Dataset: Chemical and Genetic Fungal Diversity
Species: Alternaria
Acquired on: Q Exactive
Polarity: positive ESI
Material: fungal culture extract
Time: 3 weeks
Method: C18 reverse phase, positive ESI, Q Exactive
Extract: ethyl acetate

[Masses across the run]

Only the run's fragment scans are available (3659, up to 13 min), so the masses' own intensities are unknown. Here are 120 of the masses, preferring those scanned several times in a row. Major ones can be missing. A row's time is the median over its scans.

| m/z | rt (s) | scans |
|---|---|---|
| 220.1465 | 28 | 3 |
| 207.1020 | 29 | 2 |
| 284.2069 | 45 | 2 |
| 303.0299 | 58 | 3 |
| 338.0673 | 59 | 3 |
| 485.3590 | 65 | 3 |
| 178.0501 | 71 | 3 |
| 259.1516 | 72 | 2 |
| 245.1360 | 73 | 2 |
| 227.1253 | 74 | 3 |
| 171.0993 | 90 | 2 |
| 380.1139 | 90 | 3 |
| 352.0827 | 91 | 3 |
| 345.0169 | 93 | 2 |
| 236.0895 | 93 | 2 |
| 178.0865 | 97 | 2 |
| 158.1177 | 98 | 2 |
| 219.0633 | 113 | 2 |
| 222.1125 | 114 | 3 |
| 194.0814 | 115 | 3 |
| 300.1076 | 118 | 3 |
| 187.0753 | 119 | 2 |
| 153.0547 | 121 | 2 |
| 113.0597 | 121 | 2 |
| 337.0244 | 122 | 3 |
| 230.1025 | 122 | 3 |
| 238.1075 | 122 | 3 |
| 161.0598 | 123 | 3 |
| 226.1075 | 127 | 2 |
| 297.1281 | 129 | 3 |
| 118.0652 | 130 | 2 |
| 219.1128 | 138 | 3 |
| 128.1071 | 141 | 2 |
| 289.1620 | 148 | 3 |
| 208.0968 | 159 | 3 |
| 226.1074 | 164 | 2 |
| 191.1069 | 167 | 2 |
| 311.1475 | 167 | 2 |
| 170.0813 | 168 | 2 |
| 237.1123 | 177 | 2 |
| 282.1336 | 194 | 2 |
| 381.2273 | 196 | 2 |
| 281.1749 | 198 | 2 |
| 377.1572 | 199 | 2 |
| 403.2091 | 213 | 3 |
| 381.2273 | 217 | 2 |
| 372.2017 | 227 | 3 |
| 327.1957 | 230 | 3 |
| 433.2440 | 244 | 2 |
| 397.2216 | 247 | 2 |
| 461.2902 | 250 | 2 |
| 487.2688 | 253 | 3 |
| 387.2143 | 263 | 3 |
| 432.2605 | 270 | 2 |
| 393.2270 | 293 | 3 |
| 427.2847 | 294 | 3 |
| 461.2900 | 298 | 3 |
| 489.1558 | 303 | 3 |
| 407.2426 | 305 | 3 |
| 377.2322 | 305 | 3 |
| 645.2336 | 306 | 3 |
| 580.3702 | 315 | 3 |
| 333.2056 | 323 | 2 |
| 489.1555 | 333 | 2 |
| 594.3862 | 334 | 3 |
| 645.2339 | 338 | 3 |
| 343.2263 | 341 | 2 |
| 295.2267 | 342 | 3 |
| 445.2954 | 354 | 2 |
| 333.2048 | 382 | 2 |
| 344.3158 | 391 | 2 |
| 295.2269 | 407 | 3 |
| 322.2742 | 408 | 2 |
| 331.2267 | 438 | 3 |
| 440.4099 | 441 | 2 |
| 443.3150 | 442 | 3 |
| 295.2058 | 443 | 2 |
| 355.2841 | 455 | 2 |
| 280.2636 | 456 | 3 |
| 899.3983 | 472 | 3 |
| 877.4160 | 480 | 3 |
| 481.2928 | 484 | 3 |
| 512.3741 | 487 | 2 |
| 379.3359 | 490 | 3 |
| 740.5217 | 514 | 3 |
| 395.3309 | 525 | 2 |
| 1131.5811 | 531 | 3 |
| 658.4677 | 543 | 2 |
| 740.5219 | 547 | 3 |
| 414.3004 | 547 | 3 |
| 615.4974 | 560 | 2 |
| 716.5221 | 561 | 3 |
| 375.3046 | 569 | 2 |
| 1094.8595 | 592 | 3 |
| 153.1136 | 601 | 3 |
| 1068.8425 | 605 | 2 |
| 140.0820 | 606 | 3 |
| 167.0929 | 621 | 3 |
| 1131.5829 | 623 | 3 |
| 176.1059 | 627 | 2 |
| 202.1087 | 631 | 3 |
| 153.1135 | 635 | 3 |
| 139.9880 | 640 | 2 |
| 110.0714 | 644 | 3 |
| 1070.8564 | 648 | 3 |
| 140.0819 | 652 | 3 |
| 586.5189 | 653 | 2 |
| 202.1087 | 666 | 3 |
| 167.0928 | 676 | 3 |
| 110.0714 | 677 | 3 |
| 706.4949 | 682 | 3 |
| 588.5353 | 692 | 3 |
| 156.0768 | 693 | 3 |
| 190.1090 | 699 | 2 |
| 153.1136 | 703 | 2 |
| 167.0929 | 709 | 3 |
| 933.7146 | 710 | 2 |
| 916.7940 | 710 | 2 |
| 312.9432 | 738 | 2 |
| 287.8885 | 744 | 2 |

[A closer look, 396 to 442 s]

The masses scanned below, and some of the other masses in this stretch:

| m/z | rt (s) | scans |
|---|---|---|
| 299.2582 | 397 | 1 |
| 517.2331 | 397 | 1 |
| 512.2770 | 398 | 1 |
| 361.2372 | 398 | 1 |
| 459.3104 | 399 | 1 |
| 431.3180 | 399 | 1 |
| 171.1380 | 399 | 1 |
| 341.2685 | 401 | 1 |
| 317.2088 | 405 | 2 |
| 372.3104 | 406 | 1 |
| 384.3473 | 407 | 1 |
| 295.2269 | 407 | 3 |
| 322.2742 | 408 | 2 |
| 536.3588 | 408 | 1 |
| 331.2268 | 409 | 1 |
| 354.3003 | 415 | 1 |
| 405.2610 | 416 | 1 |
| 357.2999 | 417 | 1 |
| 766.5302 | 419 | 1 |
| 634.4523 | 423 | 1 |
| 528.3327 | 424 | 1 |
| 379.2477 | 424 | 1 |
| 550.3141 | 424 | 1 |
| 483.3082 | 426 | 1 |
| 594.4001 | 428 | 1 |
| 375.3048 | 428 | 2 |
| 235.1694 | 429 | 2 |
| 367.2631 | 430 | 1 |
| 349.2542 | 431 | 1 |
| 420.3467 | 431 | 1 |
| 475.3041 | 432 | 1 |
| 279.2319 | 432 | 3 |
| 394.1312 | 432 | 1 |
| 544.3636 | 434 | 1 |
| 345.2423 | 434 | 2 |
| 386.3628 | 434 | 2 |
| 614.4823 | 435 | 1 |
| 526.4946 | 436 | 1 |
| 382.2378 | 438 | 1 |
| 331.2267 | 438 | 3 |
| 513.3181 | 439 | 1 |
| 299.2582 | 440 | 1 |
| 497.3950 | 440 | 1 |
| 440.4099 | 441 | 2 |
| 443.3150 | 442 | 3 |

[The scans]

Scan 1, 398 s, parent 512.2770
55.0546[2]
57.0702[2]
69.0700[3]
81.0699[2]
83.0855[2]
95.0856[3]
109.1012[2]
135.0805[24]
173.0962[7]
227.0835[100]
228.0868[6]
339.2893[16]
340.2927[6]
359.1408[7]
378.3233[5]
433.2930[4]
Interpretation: Likely formula C27H39ClO6 ([M+NH4]+, ion C27H43ClNO6+). Class: Benzene and substituted derivatives.
Possible structures for C27H39ClO6 [M+NH4]+ (probability): 19% CCCCOCCOCC(O)COc1ccc(C(C)(C)c2ccc(OCC(O)CCl)cc2)cc1 (in silico) | 81% other

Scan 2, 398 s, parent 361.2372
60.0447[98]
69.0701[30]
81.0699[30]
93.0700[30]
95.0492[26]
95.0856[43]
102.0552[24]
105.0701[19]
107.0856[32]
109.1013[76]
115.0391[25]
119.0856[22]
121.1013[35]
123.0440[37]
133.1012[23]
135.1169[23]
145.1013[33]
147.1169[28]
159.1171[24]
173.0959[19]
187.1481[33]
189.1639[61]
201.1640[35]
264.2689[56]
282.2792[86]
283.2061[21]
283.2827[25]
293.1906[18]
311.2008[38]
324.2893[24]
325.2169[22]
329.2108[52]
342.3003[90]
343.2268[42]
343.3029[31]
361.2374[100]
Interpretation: Likely formula C22H32O4 ([M+H]+, ion C22H33O4+).
Possible structures for C22H32O4 [M+H]+ (probability): 18% Guignardone Y, COC1CC(O)C2=C(CC3C(C(C)=CCC=C(C)C)CCC3(C)O2)C1=O | 82% other

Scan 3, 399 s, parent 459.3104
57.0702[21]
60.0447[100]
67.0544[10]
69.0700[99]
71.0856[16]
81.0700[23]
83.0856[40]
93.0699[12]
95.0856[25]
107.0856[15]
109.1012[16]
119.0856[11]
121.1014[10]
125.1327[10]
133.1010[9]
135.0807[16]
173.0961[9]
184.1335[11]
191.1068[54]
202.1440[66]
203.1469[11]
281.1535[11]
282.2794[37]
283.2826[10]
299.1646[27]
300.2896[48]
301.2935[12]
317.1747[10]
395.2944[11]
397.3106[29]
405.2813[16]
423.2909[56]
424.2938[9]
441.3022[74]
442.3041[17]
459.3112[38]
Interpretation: Likely formula C28H42O5 ([M+H]+, ion C28H43O5+).
Possible structures for C28H42O5 [M+H]+ (probability): 11% CC(C)C(C)C=CC(C)C1CCC2(O)C3=CC(=O)C45CC(O)CCC4(C)C3(CCC12C)OO5 (in silico) | 89% other

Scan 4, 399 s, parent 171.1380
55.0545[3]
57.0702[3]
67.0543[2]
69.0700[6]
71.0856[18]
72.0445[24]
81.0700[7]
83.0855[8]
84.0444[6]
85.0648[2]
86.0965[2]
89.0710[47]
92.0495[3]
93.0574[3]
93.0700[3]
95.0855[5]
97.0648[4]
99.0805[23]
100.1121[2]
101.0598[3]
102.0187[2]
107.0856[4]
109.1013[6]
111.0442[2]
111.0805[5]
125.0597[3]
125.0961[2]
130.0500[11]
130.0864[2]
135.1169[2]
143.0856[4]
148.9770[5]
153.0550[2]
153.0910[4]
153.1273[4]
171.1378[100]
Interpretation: Likely formula C10H18O2 ([M+H]+, ion C10H19O2+).

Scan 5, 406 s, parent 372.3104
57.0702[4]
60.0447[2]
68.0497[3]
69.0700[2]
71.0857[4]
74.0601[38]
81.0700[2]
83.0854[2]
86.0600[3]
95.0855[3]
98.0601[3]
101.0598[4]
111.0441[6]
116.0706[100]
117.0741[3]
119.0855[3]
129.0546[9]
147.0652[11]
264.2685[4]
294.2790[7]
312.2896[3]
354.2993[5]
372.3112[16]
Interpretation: Ion formula C21H42NO4+; adduct and structure open.

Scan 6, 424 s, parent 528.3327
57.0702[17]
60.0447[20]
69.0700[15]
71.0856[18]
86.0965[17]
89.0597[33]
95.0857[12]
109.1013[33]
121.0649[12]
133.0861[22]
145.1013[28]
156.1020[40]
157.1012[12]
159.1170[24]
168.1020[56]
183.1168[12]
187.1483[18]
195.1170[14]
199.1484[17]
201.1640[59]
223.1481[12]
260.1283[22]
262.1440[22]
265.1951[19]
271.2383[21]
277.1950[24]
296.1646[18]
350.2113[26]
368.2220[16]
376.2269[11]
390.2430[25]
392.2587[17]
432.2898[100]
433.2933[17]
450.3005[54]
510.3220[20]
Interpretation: Ion formula C31H46NO6+; adduct and structure open.

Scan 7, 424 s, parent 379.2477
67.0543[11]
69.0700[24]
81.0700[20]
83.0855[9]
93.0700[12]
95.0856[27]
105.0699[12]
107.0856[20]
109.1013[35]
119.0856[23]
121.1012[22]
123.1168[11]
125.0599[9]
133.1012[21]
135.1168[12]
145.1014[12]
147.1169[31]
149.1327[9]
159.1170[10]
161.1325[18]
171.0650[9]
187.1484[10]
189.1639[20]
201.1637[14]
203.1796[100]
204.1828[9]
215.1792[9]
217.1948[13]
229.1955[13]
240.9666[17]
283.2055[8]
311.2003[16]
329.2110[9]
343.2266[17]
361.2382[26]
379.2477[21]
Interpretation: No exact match. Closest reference: 3-HYDROXY-4-(SUCCIN-2-YL)-CARYOLANE delta-LACTONE, CC12CCC3C(CC3(C)C)C3(C1)OC(=O)CC(C(=O)O)C3CC2 ([M+H]+ 321.2060), shifted by +58.0419 (+C3H6O). So [M+H]+ of C22H34O5. The link is tentative.

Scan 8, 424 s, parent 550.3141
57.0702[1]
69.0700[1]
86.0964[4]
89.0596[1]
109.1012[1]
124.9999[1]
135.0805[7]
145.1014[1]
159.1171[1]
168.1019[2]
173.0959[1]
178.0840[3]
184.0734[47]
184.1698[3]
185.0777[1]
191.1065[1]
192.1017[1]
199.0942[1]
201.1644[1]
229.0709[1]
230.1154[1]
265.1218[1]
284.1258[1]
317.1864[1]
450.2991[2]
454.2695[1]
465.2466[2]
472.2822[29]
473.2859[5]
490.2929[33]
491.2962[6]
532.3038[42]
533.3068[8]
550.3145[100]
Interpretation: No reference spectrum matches. Candidate ion formulas, none certain: C31H45NNaO6+ 0.38. Losses from the precursor: H2O to 532.3038, C2H4O2 to 490.2929. Fragments with one fitting formula: 135.0805 C9H11O+, 86.0964 C5H12N+.

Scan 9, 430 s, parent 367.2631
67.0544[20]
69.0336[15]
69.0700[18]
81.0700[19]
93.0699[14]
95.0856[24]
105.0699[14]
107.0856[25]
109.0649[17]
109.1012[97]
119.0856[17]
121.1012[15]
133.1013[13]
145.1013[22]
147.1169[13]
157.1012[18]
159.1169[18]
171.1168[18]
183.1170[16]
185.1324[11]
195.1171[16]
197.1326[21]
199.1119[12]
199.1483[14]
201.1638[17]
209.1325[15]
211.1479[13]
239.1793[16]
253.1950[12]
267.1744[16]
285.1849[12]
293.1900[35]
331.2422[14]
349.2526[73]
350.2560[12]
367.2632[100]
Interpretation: Ion formula C25H35O2+; adduct and structure open. Class: Prenol lipids.

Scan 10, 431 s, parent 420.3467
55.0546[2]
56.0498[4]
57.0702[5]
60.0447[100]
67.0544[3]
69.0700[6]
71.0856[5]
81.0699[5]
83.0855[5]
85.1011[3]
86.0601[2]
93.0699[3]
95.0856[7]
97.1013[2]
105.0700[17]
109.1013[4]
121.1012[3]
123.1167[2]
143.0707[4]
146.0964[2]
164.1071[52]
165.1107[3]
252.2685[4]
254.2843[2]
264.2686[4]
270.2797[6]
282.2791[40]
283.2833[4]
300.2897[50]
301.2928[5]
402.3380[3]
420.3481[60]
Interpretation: Ion formula probably C26H46NO3+.

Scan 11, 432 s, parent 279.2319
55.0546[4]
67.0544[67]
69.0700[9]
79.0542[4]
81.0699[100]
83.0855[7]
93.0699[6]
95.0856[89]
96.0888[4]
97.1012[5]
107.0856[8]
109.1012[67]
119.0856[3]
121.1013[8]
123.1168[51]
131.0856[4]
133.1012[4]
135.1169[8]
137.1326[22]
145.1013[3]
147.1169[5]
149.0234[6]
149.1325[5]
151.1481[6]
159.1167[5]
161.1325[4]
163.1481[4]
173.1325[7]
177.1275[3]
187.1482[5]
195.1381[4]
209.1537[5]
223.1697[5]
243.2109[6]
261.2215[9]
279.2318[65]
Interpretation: Ion formula C18H31O2+; adduct and structure open. Class: Fatty Acyls.

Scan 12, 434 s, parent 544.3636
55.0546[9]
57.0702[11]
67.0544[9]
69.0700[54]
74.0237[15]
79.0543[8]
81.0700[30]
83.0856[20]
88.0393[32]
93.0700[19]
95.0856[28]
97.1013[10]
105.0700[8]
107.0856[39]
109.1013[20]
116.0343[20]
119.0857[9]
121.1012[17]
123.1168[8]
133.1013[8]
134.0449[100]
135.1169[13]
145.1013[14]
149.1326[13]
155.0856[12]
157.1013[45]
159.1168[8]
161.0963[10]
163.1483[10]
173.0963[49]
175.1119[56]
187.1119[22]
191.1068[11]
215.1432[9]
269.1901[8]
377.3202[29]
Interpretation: Likely formula C32H49NO6 ([M+H]+, ion C32H50NO6+).

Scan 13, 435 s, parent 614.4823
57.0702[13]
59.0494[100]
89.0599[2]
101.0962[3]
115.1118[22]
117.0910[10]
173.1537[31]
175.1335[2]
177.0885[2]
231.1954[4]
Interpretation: Likely formula C31H64O10 ([M+NH4]+, ion C31H68NO10+). Class: Organooxygen compounds.
Possible structures for C31H64O10 [M+NH4]+ (probability): 46% CCCCOCC(C)OCC(C)OCC(C)OCC(C)OCC(C)OCC(C)OCC(C)OCC(C)OCC(C)O | 9% CCCCOC(C)COC(C)COC(C)COC(C)COC(C)COC(C)COC(C)COC(C)COC(C)CO | 45% other

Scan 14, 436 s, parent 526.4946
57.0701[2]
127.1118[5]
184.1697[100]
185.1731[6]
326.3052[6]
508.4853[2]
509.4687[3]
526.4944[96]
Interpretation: Likely formula C31H63N3O3 ([M+H]+, ion C31H64N3O3+).
Possible structures for C31H63N3O3 [M+H]+ (probability): 6% CCCCCCCC(=O)NCCCNCCCCNC(=O)CCCCCCCCCCCCCCCO (in silico) | 4% CCCCCCCCCCCCCC(O)CC(=O)NCCCCNCCCNC(=O)CCCCCCC (in silico) | 90% other

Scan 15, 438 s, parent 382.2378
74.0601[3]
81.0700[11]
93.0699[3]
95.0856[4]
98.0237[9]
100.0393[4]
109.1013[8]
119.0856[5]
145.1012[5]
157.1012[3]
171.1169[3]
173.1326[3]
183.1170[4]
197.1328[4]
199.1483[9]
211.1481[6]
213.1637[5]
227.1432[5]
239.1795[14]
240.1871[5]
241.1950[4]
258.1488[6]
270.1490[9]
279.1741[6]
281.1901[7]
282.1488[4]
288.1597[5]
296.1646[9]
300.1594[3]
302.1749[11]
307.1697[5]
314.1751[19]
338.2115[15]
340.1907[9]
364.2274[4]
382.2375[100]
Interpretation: Ion formula C24H32NO3+; adduct and structure open.

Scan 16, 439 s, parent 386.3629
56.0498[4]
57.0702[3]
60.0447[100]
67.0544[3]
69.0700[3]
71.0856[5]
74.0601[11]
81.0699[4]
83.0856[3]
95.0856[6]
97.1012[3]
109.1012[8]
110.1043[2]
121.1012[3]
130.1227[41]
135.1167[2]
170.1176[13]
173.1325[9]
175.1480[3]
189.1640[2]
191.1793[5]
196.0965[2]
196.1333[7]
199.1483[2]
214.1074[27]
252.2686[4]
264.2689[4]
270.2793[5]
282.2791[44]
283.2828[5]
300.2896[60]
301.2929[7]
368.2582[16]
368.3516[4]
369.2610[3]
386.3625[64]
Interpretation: Ion formula C23H48NO3+; adduct and structure open.

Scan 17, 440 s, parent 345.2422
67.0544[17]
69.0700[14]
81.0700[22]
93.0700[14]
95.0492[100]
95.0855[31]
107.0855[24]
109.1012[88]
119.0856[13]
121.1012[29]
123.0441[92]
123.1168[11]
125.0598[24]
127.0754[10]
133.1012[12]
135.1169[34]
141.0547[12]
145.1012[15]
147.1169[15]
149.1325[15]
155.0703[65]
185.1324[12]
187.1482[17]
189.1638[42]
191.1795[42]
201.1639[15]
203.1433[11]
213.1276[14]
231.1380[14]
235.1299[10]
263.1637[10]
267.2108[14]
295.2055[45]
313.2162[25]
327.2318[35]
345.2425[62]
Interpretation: Ion formula C22H33O3+; adduct and structure open. Class: Prenol lipids.

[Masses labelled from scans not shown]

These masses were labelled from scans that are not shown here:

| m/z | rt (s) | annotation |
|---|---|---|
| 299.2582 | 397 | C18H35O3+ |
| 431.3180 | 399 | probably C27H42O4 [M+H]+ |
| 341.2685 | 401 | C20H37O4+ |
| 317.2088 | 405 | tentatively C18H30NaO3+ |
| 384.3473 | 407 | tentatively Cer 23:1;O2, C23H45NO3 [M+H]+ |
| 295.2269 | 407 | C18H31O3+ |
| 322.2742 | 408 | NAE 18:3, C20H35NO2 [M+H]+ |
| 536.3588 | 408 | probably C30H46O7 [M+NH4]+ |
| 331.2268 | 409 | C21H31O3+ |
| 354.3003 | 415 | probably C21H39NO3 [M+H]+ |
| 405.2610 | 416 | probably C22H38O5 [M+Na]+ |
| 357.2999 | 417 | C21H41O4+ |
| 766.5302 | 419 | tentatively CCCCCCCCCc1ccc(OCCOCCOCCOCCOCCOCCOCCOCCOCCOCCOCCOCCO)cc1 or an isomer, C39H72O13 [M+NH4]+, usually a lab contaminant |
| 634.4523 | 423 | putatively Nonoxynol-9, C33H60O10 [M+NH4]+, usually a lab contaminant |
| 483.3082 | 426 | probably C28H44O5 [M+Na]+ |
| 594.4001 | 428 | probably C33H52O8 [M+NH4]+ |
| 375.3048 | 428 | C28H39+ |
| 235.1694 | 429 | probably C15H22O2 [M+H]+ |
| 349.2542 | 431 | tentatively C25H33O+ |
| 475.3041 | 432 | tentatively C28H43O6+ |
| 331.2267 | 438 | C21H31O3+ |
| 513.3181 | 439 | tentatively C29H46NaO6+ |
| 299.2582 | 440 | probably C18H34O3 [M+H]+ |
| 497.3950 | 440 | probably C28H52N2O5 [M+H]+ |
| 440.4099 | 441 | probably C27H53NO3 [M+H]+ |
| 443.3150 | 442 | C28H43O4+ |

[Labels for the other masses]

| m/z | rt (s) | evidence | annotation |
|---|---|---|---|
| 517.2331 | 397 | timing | probably [M+Na]+ of the molecule that gives 512.2770 (C27H39ClO6) |
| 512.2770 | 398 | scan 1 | probably C27H39ClO6 [M+NH4]+ |
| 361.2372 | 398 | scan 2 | probably C22H32O4 [M+H]+ |
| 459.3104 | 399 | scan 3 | probably C28H42O5 [M+H]+ |
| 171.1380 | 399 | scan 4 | probably C10H18O2 [M+H]+ |
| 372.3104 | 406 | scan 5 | C21H42NO4+ |
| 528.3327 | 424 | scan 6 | C31H46NO6+ |
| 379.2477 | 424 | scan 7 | probably C22H34O5 [M+H]+ |
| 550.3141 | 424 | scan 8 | unlabelled |
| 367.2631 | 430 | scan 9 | C25H35O2+ |
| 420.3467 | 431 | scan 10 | tentatively C26H46NO3+ |
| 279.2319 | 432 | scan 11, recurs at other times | C18H31O2+ (perhaps background, or a peak's tail) |
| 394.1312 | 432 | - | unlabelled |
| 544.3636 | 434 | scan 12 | probably C32H49NO6 [M+H]+ |
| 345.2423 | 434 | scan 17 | C22H33O3+ |
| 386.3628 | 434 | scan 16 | C23H48NO3+ |
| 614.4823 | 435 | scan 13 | probably C31H64O10 [M+NH4]+ |
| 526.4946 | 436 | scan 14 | probably C31H63N3O3 [M+H]+ |
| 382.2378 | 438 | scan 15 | C24H32NO3+ |

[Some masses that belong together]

- At 398 s, 2 masses probably come from one molecule, C27H39ClO6: 512.2770 [M+NH4]+ and 517.2331 [M+Na]+.